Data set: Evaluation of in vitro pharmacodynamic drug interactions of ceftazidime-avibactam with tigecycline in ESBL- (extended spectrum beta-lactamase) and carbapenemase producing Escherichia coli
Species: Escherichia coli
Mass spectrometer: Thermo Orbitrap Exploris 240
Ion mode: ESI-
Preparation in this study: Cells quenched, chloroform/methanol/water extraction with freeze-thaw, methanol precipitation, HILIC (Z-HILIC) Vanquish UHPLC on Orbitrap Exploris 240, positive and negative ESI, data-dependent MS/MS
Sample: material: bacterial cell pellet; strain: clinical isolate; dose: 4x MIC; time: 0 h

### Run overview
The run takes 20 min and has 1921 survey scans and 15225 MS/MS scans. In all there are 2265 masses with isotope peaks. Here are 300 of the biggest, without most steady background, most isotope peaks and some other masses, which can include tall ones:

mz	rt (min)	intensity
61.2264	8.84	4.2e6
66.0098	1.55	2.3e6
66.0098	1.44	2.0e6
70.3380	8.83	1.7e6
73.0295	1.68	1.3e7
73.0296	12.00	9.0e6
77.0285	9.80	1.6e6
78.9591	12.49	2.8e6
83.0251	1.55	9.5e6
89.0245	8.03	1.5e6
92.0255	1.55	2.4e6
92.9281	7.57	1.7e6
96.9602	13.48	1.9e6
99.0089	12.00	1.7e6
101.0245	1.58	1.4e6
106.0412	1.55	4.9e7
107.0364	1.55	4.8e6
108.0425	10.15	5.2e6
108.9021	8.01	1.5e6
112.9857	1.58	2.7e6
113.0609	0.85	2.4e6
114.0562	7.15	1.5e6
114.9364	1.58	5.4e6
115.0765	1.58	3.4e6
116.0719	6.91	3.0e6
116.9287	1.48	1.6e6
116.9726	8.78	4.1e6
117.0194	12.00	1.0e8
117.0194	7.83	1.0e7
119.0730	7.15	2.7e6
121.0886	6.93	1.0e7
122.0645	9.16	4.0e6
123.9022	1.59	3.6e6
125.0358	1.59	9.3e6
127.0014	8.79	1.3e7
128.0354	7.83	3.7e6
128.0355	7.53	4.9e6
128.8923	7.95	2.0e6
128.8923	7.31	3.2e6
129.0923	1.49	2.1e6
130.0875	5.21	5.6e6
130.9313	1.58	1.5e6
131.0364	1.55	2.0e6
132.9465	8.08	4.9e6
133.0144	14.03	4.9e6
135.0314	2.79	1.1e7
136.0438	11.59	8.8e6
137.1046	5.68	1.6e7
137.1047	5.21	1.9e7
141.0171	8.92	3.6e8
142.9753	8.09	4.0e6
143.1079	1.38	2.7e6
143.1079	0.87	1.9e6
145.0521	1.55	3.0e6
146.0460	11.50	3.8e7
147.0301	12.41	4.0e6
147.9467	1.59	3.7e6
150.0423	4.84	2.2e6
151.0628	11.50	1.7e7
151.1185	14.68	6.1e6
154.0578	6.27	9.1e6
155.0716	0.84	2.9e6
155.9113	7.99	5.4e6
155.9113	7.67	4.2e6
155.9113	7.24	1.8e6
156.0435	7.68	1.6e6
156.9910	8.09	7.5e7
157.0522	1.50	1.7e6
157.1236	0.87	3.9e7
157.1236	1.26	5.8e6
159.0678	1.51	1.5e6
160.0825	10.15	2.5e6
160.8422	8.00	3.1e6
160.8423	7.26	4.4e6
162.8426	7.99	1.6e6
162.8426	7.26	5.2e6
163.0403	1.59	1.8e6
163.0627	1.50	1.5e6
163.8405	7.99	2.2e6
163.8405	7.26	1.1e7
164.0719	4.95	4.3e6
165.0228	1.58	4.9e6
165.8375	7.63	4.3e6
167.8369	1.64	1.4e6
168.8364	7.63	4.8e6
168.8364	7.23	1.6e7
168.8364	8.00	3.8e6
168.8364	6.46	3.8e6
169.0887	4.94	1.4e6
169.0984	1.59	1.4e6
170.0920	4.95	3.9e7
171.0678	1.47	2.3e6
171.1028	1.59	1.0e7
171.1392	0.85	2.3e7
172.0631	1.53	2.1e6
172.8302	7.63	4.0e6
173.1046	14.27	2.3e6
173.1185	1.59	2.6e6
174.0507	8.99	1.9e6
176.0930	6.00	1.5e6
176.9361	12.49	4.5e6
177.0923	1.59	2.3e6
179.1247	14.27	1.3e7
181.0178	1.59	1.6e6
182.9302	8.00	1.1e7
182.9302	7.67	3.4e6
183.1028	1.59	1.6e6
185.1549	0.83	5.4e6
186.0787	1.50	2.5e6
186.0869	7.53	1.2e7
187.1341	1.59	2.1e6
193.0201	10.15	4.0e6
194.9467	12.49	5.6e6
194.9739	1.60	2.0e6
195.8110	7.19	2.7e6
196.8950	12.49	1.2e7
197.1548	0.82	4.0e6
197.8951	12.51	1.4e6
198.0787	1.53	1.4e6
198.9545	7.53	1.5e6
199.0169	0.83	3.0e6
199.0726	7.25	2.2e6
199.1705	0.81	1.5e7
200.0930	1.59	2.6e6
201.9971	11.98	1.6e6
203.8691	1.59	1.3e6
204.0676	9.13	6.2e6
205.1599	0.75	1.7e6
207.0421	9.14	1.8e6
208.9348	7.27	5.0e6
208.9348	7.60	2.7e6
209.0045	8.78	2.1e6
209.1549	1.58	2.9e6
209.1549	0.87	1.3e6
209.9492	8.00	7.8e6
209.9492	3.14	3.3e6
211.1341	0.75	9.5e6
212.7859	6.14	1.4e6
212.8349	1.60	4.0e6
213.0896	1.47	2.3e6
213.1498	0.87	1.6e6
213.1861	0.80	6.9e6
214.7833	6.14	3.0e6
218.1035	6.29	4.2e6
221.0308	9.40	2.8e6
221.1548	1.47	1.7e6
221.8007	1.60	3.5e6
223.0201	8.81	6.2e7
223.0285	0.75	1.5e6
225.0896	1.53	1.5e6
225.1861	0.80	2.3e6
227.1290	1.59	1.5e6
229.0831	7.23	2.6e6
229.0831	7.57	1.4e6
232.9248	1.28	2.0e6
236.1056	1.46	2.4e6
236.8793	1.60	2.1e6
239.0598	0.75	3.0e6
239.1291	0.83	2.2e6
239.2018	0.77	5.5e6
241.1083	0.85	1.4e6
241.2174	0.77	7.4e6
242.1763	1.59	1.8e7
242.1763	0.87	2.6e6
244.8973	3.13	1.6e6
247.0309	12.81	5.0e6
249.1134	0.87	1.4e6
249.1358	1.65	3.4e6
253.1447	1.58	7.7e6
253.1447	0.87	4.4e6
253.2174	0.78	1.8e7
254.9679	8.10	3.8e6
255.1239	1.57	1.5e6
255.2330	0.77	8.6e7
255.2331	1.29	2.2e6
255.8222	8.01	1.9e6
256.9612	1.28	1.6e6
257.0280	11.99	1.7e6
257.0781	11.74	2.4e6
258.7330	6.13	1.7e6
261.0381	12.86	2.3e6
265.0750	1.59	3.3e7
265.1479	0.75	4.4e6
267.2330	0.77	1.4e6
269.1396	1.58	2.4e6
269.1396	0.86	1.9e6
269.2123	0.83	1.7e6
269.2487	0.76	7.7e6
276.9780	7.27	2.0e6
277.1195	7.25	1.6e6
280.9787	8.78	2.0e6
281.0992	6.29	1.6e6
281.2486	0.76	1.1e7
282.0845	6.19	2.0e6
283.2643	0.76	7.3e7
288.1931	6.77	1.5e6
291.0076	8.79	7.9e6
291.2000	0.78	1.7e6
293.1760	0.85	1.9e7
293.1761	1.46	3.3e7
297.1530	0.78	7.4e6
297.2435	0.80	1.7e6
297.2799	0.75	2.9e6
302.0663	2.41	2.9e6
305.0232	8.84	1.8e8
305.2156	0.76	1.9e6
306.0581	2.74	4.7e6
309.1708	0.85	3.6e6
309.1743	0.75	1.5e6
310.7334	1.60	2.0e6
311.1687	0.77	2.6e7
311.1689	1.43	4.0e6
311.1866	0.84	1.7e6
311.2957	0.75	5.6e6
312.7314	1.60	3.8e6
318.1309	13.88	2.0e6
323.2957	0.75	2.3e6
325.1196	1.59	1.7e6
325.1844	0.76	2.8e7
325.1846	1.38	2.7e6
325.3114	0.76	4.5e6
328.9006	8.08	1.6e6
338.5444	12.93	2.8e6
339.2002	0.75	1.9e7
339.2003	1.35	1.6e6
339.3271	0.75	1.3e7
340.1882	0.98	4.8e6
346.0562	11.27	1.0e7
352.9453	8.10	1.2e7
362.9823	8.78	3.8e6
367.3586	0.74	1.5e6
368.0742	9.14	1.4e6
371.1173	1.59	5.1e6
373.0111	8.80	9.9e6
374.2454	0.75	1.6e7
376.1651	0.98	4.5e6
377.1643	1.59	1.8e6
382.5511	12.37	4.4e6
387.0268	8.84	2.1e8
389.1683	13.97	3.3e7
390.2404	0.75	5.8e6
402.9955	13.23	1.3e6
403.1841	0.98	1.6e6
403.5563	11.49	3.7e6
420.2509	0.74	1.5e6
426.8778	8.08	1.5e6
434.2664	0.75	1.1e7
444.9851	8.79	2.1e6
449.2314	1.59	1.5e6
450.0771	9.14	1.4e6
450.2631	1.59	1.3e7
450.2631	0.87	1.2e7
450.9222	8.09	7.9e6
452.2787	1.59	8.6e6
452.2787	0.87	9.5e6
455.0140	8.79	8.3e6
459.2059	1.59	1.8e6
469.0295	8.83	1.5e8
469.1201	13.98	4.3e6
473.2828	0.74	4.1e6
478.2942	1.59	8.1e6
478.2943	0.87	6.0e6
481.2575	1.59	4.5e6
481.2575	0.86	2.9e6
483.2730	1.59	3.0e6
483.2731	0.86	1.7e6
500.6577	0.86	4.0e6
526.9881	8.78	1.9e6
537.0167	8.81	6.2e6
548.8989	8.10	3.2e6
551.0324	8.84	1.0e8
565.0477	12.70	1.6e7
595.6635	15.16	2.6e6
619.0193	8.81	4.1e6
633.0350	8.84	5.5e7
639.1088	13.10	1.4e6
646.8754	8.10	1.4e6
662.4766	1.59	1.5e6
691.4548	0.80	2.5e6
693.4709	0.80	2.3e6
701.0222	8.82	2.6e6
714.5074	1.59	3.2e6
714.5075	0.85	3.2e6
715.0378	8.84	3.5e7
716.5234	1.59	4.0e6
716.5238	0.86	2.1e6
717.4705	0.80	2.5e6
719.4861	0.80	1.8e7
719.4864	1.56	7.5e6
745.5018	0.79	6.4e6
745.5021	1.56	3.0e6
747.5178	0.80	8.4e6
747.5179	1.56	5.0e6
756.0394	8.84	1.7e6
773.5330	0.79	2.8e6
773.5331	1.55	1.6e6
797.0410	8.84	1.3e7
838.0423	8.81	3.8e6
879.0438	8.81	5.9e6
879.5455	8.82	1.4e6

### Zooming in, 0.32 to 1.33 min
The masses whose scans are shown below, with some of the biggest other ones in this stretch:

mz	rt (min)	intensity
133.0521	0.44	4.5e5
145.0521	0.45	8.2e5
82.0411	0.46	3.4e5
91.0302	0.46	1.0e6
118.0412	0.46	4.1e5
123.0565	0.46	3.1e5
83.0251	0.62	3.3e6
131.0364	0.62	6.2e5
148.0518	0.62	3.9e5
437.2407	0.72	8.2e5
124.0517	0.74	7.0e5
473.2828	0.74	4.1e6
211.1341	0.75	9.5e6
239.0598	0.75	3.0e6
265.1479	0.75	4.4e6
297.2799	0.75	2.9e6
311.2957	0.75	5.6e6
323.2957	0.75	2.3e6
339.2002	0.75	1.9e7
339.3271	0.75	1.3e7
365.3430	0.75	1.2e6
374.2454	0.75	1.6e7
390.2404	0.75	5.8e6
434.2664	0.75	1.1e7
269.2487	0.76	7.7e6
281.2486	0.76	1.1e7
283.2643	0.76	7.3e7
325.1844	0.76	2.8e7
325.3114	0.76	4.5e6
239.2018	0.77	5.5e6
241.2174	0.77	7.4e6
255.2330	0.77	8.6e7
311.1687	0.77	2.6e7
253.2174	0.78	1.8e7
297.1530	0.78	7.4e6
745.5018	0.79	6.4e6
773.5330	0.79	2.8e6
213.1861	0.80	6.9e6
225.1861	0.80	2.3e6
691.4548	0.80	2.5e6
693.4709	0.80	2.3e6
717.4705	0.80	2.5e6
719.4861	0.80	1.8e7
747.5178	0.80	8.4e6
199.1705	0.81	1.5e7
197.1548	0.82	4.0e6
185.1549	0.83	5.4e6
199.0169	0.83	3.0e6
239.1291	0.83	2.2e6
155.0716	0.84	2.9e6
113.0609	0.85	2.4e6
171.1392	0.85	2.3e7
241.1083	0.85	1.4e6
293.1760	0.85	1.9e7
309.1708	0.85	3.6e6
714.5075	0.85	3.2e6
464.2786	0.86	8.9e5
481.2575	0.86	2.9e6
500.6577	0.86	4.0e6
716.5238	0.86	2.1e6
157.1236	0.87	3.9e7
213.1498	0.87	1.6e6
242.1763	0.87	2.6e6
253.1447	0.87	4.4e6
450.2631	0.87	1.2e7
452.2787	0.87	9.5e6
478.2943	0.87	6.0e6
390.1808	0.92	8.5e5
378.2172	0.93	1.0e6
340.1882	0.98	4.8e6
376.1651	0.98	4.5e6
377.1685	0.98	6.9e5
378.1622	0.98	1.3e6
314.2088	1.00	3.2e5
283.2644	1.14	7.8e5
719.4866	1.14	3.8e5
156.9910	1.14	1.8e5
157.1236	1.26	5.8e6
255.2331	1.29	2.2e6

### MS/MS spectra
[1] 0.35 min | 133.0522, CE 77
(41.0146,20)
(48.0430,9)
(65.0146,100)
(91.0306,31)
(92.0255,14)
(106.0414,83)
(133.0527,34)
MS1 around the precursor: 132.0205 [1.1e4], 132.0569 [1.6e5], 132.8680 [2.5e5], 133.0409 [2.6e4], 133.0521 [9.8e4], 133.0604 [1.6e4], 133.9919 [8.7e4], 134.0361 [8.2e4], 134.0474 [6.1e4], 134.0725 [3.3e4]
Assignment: The ion is C6H5N4-.
Peak formulas, by exact mass:
65.0146 C3HN2-
91.0306 C5H3N2-
92.0255 C4H2N3-
106.0414 C5H4N3-
133.0527 precursor

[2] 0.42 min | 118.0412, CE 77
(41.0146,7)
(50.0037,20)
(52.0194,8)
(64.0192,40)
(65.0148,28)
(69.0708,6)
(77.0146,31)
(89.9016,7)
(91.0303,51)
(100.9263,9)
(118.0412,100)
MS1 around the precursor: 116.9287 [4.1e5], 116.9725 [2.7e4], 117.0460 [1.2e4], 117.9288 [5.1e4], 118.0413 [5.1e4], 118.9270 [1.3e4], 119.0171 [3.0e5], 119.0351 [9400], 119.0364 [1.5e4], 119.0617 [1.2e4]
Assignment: Ion C6H4N3-, likely [M-H]- of C6H5N3; structure open.
Chance of each structure for C6H5N3 [M-H]-:
7% 5H-pyrrolo[2,3-b]pyrazine, c1cnc2[nH]ccc2n1
5% propane-1,1,3-tricarbonitrile, N#CCCC(C#N)C#N
3% Pyrazolopyrimidine, c1cnc2ccnn2c1
85% other
Peak formulas, by exact mass:
50.0037 C3N-
52.0194 C3H2N-
64.0192 C4H2N-
65.0148 C3HN2-
77.0146 C4HN2-
91.0303 C5H3N2-
118.0412 precursor

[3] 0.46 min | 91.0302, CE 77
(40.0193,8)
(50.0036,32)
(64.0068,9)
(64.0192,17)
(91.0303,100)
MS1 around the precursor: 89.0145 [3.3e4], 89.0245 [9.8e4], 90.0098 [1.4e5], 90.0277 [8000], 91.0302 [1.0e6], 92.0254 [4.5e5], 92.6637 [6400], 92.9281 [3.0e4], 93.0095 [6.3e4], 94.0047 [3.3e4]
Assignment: The ion is C5H3N2-.
Peak formulas, by exact mass:
50.0036 C3N-
64.0068 C3N2-•
64.0192 C4H2N-
91.0303 precursor

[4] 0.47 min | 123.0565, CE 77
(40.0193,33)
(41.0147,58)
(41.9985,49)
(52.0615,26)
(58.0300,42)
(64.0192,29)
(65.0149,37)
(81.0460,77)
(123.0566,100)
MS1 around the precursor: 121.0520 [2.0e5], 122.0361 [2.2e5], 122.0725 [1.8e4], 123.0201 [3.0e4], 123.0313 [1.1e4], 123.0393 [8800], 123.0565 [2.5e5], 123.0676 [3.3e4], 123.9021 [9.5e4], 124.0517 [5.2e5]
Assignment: The ion is C6H7N2O-.
Peak formulas, by exact mass:
40.0193 C2H2N-
41.9985 CNO-
58.0300 C2H4NO-
64.0192 C4H2N-
65.0149 C3HN2-
81.0460 C4H5N2-
123.0566 precursor

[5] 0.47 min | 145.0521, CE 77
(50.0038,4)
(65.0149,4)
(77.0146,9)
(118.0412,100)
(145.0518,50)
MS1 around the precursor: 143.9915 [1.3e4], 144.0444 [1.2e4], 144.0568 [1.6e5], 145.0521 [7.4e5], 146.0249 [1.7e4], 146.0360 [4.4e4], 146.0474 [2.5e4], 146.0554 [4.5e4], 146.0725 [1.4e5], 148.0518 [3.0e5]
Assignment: Ion C7H5N4-, likely [M-H]- of C7H6N4; structure open.
Peak formulas, by exact mass:
50.0038 C3N-
65.0149 C3HN2-
77.0146 C4HN2-
118.0412 C6H4N3-
145.0518 precursor

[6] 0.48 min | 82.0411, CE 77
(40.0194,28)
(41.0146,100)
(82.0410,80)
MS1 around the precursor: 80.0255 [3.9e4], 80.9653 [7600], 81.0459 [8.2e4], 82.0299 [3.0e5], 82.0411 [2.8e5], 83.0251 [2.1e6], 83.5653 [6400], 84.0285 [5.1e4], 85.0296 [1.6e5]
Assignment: The ion is C3H4N3-.
Peak formulas, by exact mass:
40.0194 C2H2N-
82.0410 precursor

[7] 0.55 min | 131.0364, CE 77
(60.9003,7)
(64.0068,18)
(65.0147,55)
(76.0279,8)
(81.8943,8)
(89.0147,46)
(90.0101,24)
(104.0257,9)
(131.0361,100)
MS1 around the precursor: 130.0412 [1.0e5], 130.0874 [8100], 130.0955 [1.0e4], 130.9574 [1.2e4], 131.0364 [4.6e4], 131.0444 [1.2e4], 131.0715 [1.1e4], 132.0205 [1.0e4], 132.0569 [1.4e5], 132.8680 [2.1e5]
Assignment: The ion is C6H3N4-. Likely class: Organonitrogen compounds.
Peak formulas, by exact mass:
64.0068 C3N2-•
65.0147 C3HN2-
90.0101 C4N3-
131.0361 precursor

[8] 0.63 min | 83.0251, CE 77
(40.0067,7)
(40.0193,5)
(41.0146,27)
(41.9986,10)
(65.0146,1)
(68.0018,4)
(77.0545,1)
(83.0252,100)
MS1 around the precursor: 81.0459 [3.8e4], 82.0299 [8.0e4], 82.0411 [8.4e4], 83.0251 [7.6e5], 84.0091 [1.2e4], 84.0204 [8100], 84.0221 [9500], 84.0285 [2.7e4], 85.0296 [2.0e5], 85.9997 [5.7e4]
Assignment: Ion C3H3N2O-, likely [M-H]- of C3H4N2O; structure open.
Chance of each structure for C3H4N2O [M-H]-:
25% N-cyanoacetamide, CC(=O)NC#N
75% other
Peak formulas, by exact mass:
40.0193 C2H2N-
41.9986 CNO-
65.0146 C3HN2-
68.0018 C2N2O-•
83.0252 precursor

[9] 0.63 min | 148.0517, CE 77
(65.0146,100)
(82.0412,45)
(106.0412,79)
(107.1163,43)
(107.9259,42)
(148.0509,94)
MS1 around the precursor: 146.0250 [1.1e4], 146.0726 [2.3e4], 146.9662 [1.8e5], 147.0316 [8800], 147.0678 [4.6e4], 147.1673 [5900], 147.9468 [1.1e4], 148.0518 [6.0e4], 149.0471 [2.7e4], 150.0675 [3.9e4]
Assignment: Ion C7H6N3O-, likely [M-H]- of C7H7N3O; structure open.
Chance of each structure for C7H7N3O [M-H]-:
14% 1-imidazo[1,2-b]pyrazol-5-ylethanone, CC(=O)n1ccc2nccn21
4% 7-methyl-4H-pyrazolo[1,5-a]pyrimidin-5-one, Cc1cc(=O)[nH]c2ccnn12
4% 7-methyl-8H-imidazo[1,2-a]pyrimidin-5-one, Cc1cc(=O)n2ccnc2[nH]1
78% other
Peak formulas, by exact mass:
65.0146 C3HN2-
82.0412 C3H4N3-
106.0412 C5H4N3-
148.0509 precursor

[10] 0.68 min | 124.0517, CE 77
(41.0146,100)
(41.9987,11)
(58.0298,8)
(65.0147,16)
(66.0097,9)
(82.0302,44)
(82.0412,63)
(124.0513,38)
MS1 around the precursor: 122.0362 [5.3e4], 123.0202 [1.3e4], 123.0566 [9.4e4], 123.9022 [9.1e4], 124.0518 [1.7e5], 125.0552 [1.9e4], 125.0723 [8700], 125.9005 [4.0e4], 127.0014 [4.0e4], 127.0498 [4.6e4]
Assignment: The ion is C5H6N3O-.
Peak formulas, by exact mass:
41.9987 CNO-
58.0298 C2H4NO-
65.0147 C3HN2-
82.0302 C4H4NO-
82.0412 C3H4N3-
124.0513 precursor

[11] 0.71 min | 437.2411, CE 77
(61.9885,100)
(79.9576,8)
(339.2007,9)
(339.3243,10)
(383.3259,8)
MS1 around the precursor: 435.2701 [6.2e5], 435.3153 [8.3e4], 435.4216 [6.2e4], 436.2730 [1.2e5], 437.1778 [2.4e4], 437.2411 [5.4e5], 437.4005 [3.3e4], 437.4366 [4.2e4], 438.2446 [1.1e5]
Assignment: Formula candidates: C21H33N4O6-, score 0.11. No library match.

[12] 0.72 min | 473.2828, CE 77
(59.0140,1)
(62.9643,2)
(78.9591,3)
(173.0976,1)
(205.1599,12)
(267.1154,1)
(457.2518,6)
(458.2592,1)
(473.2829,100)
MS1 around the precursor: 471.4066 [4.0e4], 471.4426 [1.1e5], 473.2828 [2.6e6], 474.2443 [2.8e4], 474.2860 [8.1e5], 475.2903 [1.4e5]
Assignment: Ion C28H42O4P-, likely [M-H]- of C28H43O4P; structure open. Likely class: Organic phosphoric acids and derivatives.
Chance of each structure for C28H43O4P [M-H]-:
46% bis(2,4-ditert-butylphenyl) hydrogen phosphate, CC(C)(C)c1ccc(OP(=O)(O)Oc2ccc(C(C)(C)C)cc2C(C)(C)C)c(C(C)(C)C)c1
9% bis(3,5-ditert-butyl-4-hydroxyphenyl)phosphinic acid, CC(C)(C)c1cc(P(=O)(O)c2cc(C(C)(C)C)c(O)c(C(C)(C)C)c2)cc(C(C)(C)C)c1O
6% CC(C)(C)CC(C)(C)c1ccc(OP(=O)(O)Oc2ccc(C(C)(C)CC(C)(C)C)cc2)cc1
3% bis(3,5-ditert-butylphenyl) hydrogen phosphate, CC(C)(C)c1cc(OP(=O)(O)Oc2cc(C(C)(C)C)cc(C(C)(C)C)c2)cc(C(C)(C)C)c1
36% other
Peak formulas, by exact mass:
78.9591 O3P-
173.0976 C12H13O-
205.1599 C14H21O-
267.1154 C14H20O3P-
457.2518 C27H38O4P-
458.2592 C27H39O4P-•
473.2829 precursor

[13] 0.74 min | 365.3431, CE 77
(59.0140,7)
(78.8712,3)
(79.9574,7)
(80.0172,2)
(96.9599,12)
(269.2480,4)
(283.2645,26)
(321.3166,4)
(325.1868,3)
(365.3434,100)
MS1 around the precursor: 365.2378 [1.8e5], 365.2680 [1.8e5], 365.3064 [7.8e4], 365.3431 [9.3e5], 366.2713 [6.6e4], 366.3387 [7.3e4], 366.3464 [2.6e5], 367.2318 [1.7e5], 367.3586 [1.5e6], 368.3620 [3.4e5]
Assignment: Ion C24H45O2-, likely [M-H]- of C24H46O2; structure open.
Peak formulas, by exact mass:
59.0140 C2H3O2-
269.2480 C17H33O2-
283.2645 C18H35O2-
321.3166 C22H41O-
365.3434 precursor

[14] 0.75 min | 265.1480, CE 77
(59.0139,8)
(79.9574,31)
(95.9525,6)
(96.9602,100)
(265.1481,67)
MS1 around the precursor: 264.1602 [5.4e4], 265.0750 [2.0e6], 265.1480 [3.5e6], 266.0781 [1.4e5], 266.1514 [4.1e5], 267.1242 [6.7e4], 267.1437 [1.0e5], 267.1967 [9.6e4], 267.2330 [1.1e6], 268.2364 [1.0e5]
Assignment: Dodecyl sulfate, CCCCCCCCCCCCOS(=O)(=O)O or a close isomer (C12H26O4S, [M-H]-). Likely class: Organic sulfuric acids and derivatives.
Peak formulas, by exact mass:
59.0139 C2H3O2-
96.9602 HO4S-
265.1481 precursor

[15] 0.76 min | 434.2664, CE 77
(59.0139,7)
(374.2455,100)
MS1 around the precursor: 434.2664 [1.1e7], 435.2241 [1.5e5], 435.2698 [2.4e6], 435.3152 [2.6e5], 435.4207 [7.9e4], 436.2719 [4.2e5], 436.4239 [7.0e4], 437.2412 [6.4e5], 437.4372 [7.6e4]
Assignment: The ion is C23H36N3O5-.
Peak formulas, by exact mass:
59.0139 C2H3O2-
374.2455 C21H32N3O3-

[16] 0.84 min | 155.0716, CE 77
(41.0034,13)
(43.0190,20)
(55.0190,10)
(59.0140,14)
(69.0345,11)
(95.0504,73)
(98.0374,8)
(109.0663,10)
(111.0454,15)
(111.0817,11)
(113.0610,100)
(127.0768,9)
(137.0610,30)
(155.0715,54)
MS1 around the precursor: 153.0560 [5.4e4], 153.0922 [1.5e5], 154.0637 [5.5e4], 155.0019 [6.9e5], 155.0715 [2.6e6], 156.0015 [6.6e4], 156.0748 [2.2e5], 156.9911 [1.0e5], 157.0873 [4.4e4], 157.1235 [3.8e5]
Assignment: The ion is C8H11O3-.
Peak formulas, by exact mass:
41.0034 C2HO-
43.0190 C2H3O-
55.0190 C3H3O-
59.0140 C2H3O2-
69.0345 C4H5O-
95.0504 C6H7O-
109.0663 C7H9O-
111.0454 C6H7O2-
111.0817 C7H11O-
113.0610 C6H9O2-
127.0768 C7H11O2-
137.0610 C8H9O2-
155.0715 precursor

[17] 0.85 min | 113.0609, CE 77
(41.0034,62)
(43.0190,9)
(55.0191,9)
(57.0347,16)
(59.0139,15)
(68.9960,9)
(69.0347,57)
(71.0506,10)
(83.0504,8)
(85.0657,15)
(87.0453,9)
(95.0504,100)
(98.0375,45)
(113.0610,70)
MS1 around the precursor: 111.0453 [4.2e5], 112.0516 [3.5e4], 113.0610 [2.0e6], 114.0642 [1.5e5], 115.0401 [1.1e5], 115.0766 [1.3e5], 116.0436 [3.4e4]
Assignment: Elutes with scan 16, which has this ion among its fragments, so it may be a piece formed before the scan. Without that clue: The ion is C6H9O2-.
Peak formulas, by exact mass:
41.0034 C2HO-
43.0190 C2H3O-
55.0191 C3H3O-
57.0347 C3H5O-
59.0139 C2H3O2-
69.0347 C4H5O-
71.0506 C4H7O-
83.0504 C5H7O-
85.0657 C5H9O-
87.0453 C4H7O2-
95.0504 C6H7O-
113.0610 precursor

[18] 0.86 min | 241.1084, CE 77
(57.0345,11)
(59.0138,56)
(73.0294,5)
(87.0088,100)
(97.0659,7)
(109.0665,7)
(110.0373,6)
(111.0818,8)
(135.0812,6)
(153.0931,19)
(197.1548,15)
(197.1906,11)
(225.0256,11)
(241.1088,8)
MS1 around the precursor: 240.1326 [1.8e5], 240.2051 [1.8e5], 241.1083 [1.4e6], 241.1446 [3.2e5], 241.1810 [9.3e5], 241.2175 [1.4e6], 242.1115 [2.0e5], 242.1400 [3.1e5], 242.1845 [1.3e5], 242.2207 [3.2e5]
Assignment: The ion is C12H17O5-.
Peak formulas, by exact mass:
57.0345 C3H5O-
59.0138 C2H3O2-
73.0294 C3H5O2-
87.0088 C3H3O3-
97.0659 C6H9O-
109.0665 C7H9O-
111.0818 C7H11O-
135.0812 C9H11O-
153.0931 C9H13O2-
241.1088 precursor

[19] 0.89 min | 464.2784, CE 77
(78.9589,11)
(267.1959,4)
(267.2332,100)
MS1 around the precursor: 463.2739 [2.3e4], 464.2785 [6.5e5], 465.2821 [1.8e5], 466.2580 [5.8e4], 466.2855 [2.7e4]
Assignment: Ion C22H43NO7P-, likely [M-H]- of C22H44NO7P; structure open.
Peak formulas, by exact mass:
78.9589 O3P-
267.1959 C16H27O3-
267.2332 C17H31O2-

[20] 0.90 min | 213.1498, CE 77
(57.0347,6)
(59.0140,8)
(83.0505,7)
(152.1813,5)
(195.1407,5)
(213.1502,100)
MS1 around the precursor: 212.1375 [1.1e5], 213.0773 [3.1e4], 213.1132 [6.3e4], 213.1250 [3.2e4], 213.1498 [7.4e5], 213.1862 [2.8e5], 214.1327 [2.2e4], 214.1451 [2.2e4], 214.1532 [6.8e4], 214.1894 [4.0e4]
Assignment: Ion C12H21O3-, likely [M-H]- of C12H22O3; structure open.
Peak formulas, by exact mass:
57.0347 C3H5O-
59.0140 C2H3O2-
83.0505 C5H7O-
213.1502 precursor

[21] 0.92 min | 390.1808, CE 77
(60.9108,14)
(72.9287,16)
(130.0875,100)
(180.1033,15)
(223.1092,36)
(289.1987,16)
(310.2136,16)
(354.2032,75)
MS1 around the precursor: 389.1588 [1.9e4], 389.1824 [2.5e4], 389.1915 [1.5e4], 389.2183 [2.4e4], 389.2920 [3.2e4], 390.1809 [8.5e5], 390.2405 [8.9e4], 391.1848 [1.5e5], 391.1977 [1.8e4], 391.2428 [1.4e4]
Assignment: Ion C17H29ClN3O5-, likely [M+Cl]- of C17H29N3O5; structure open.
Peak formulas, by exact mass:
130.0875 C6H12NO2-
180.1033 C10H14NO2-
223.1092 C11H15N2O3-
310.2136 C16H28N3O3-
354.2032 C17H28N3O5-

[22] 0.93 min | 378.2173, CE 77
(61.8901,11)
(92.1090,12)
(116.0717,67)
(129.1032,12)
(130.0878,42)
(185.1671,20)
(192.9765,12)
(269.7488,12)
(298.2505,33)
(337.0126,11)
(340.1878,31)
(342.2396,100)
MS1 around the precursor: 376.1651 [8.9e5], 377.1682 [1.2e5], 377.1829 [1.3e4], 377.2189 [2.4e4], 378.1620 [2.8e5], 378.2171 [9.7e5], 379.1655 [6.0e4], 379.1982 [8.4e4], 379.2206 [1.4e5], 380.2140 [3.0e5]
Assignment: Ion C17H33ClN3O4-, likely [M+Cl]- of C17H33N3O4; structure open.
Peak formulas, by exact mass:
116.0717 C5H10NO2-
129.1032 C6H13N2O-
130.0878 C6H12NO2-
298.2505 C16H32N3O2-
342.2396 C17H32N3O4-

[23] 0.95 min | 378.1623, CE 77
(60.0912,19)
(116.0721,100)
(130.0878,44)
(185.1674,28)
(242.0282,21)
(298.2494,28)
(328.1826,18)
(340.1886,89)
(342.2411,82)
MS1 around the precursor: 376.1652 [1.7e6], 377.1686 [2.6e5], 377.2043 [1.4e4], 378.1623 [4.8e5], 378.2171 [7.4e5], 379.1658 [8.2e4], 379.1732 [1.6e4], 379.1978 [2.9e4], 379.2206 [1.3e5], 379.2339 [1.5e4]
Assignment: No confident formula. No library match. The spectrum may be mixed.

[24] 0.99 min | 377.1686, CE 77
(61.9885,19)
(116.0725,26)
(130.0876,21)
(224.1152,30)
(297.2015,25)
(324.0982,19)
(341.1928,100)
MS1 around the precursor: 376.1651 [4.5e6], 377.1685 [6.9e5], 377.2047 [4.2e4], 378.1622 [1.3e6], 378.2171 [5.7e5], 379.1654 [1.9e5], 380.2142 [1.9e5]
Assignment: Mass differences fit HCl to 341.1928, HPO3 to 297.2015. No confident formula. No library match.

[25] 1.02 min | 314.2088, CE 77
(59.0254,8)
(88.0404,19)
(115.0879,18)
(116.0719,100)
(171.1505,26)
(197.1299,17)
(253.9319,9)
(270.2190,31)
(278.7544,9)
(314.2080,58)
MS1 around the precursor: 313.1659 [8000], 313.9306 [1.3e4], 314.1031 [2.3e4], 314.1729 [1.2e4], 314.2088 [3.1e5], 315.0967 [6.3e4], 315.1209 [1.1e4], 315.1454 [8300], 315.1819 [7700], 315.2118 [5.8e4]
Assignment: [M-H]- of C15H29N3O4; a weak lead is CC(C)C(N)C(=O)NC(C(=O)NC(C(=O)O)C(C)C)C(C)C or something close to it. Likely class: Polypeptides.
Peak formulas, by exact mass:
88.0404 C3H6NO2-
115.0879 C5H11N2O-
116.0719 C5H10NO2-
171.1505 C9H19N2O-
197.1299 C10H17N2O2-
270.2190 C14H28N3O2-
314.2080 precursor

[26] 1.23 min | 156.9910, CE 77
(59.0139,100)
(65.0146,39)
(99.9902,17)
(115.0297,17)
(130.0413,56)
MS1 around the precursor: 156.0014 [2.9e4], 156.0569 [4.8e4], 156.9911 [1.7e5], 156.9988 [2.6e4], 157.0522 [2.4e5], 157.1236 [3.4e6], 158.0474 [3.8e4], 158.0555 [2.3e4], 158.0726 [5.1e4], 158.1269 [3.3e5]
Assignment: Mass differences fit H3PO4 to 59.0139. No confident formula. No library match. The spectrum may be mixed.

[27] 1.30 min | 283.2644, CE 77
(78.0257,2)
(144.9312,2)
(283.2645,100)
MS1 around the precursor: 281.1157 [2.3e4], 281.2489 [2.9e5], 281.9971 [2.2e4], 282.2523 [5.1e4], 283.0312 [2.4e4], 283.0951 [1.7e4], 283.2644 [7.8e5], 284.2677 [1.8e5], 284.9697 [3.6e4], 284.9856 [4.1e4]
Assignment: The ion is C18H35O2-. A better scan would help confirm this.

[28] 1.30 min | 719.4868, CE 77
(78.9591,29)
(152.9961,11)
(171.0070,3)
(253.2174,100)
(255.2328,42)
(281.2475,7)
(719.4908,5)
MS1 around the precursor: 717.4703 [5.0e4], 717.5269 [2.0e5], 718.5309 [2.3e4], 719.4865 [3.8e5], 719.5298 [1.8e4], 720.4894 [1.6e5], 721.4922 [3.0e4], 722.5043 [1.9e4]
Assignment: Level 3: PG 16:0_16:1 | C38H73O10P | [M-H]-. Double-bond positions are not determined.
Peak formulas, by exact mass:
78.9591 O3P-
152.9961 C3H6O5P-
253.2174 C16H29O2-
255.2328 C16H31O2-
719.4908 precursor

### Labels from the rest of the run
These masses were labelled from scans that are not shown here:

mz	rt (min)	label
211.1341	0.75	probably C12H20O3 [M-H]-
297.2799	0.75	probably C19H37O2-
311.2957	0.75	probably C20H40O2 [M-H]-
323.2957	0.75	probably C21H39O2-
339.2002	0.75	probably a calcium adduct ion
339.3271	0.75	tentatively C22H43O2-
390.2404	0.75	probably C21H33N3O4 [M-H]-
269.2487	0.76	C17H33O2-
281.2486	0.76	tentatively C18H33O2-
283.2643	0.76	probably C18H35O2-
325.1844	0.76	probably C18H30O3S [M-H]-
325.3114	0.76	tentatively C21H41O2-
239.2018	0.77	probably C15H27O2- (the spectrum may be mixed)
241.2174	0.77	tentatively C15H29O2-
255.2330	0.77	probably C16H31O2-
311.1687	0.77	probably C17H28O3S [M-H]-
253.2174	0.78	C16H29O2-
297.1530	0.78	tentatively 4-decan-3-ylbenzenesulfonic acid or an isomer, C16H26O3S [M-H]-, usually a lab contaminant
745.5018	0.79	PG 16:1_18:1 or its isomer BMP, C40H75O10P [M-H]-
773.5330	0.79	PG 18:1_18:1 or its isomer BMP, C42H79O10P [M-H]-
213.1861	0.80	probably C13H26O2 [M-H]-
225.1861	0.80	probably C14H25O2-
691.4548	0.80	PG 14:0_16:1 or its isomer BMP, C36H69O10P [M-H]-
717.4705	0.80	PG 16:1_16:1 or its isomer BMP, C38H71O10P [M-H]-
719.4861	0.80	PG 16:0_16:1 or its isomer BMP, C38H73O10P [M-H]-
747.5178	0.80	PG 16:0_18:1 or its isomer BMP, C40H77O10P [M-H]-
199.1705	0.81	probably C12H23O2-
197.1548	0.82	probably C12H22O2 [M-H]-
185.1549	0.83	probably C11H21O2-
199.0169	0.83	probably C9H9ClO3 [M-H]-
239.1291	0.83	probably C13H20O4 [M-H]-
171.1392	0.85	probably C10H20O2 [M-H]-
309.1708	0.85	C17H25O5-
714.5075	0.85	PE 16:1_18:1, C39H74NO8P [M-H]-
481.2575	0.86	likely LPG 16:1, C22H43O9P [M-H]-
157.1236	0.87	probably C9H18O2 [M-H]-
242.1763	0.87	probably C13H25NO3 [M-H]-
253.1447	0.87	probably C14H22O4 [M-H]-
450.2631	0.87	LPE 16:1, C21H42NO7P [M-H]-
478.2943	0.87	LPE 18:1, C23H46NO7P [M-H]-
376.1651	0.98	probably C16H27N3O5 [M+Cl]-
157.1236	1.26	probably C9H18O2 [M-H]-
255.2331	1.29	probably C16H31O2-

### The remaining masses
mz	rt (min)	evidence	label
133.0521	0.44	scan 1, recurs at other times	C6H5N4- (perhaps background, or a peak's tail)
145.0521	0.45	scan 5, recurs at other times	probably C7H6N4 [M-H]- (perhaps background, or a peak's tail)
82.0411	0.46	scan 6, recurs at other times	C3H4N3- (perhaps background, or a peak's tail)
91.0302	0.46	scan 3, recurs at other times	C5H3N2- (perhaps background, or a peak's tail)
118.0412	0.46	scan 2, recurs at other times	probably C6H5N3 [M-H]- (perhaps background, or a peak's tail)
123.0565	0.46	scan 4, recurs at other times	C6H7N2O- (perhaps background, or a peak's tail)
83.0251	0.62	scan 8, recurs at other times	probably C3H4N2O [M-H]- (perhaps background, or a peak's tail)
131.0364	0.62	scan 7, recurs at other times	C6H3N4- (perhaps background, or a peak's tail)
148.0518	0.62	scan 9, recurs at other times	probably C7H7N3O [M-H]- (perhaps background, or a peak's tail)
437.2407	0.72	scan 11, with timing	probably [M+NO3]- of the molecule that gives 434.2664 (C21H33N3O3)
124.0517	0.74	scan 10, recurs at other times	C5H6N3O- (perhaps background, or a peak's tail)
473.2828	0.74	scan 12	probably C28H43O4P [M-H]-
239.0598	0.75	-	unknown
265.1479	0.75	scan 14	Dodecyl sulfate or an isomer, C12H26O4S [M-H]-, usually a lab contaminant
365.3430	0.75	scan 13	probably C24H46O2 [M-H]-
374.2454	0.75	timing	probably [M-H]- of the molecule that gives 434.2664 (C21H33N3O3)
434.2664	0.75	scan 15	C23H36N3O5-, which with 374.2454 and 437.2407 fits [M+CH3COO]- of C21H33N3O3
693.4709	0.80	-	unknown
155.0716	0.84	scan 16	C8H11O3-
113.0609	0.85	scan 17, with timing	C6H9O2-, probably an in-source fragment of the molecule that gives 155.0716 (C8H11O3-)
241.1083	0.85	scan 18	C12H17O5-
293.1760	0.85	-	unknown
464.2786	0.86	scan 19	probably C22H44NO7P [M-H]-
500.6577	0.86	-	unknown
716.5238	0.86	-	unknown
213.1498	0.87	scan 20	probably C12H22O3 [M-H]-
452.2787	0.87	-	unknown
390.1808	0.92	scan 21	probably C17H29N3O5 [M+Cl]-
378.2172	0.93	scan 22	probably C17H33N3O4 [M+Cl]-
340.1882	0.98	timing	probably [M-H]- of the molecule that gives 376.1651 (C16H27N3O5)
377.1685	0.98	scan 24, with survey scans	probably an isotope peak of 376.1651
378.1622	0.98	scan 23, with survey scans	probably an isotope peak of 376.1651
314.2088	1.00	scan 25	tentatively CC(C)C(N)C(=O)NC(C(=O)NC(C(=O)O)C(C)C)C(C)C or an isomer, C15H29N3O4 [M-H]-
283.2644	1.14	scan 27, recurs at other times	probably C18H35O2- (perhaps background, or a peak's tail)
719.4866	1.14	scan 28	PG 16:0_16:1 or its isomer BMP, C38H73O10P [M-H]-
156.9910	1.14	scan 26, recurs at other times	unknown (perhaps background, or a peak's tail)

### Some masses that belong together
- At 0.75 min, 3 masses probably come from one molecule, C21H33N3O3: 434.2664 [M+CH3COO]-, 374.2454 [M-H]- and 437.2407 [M+NO3]-.
- At 0.98 min, 2 masses probably come from one molecule, C16H27N3O5: 376.1651 [M+Cl]- and 340.1882 [M-H]-.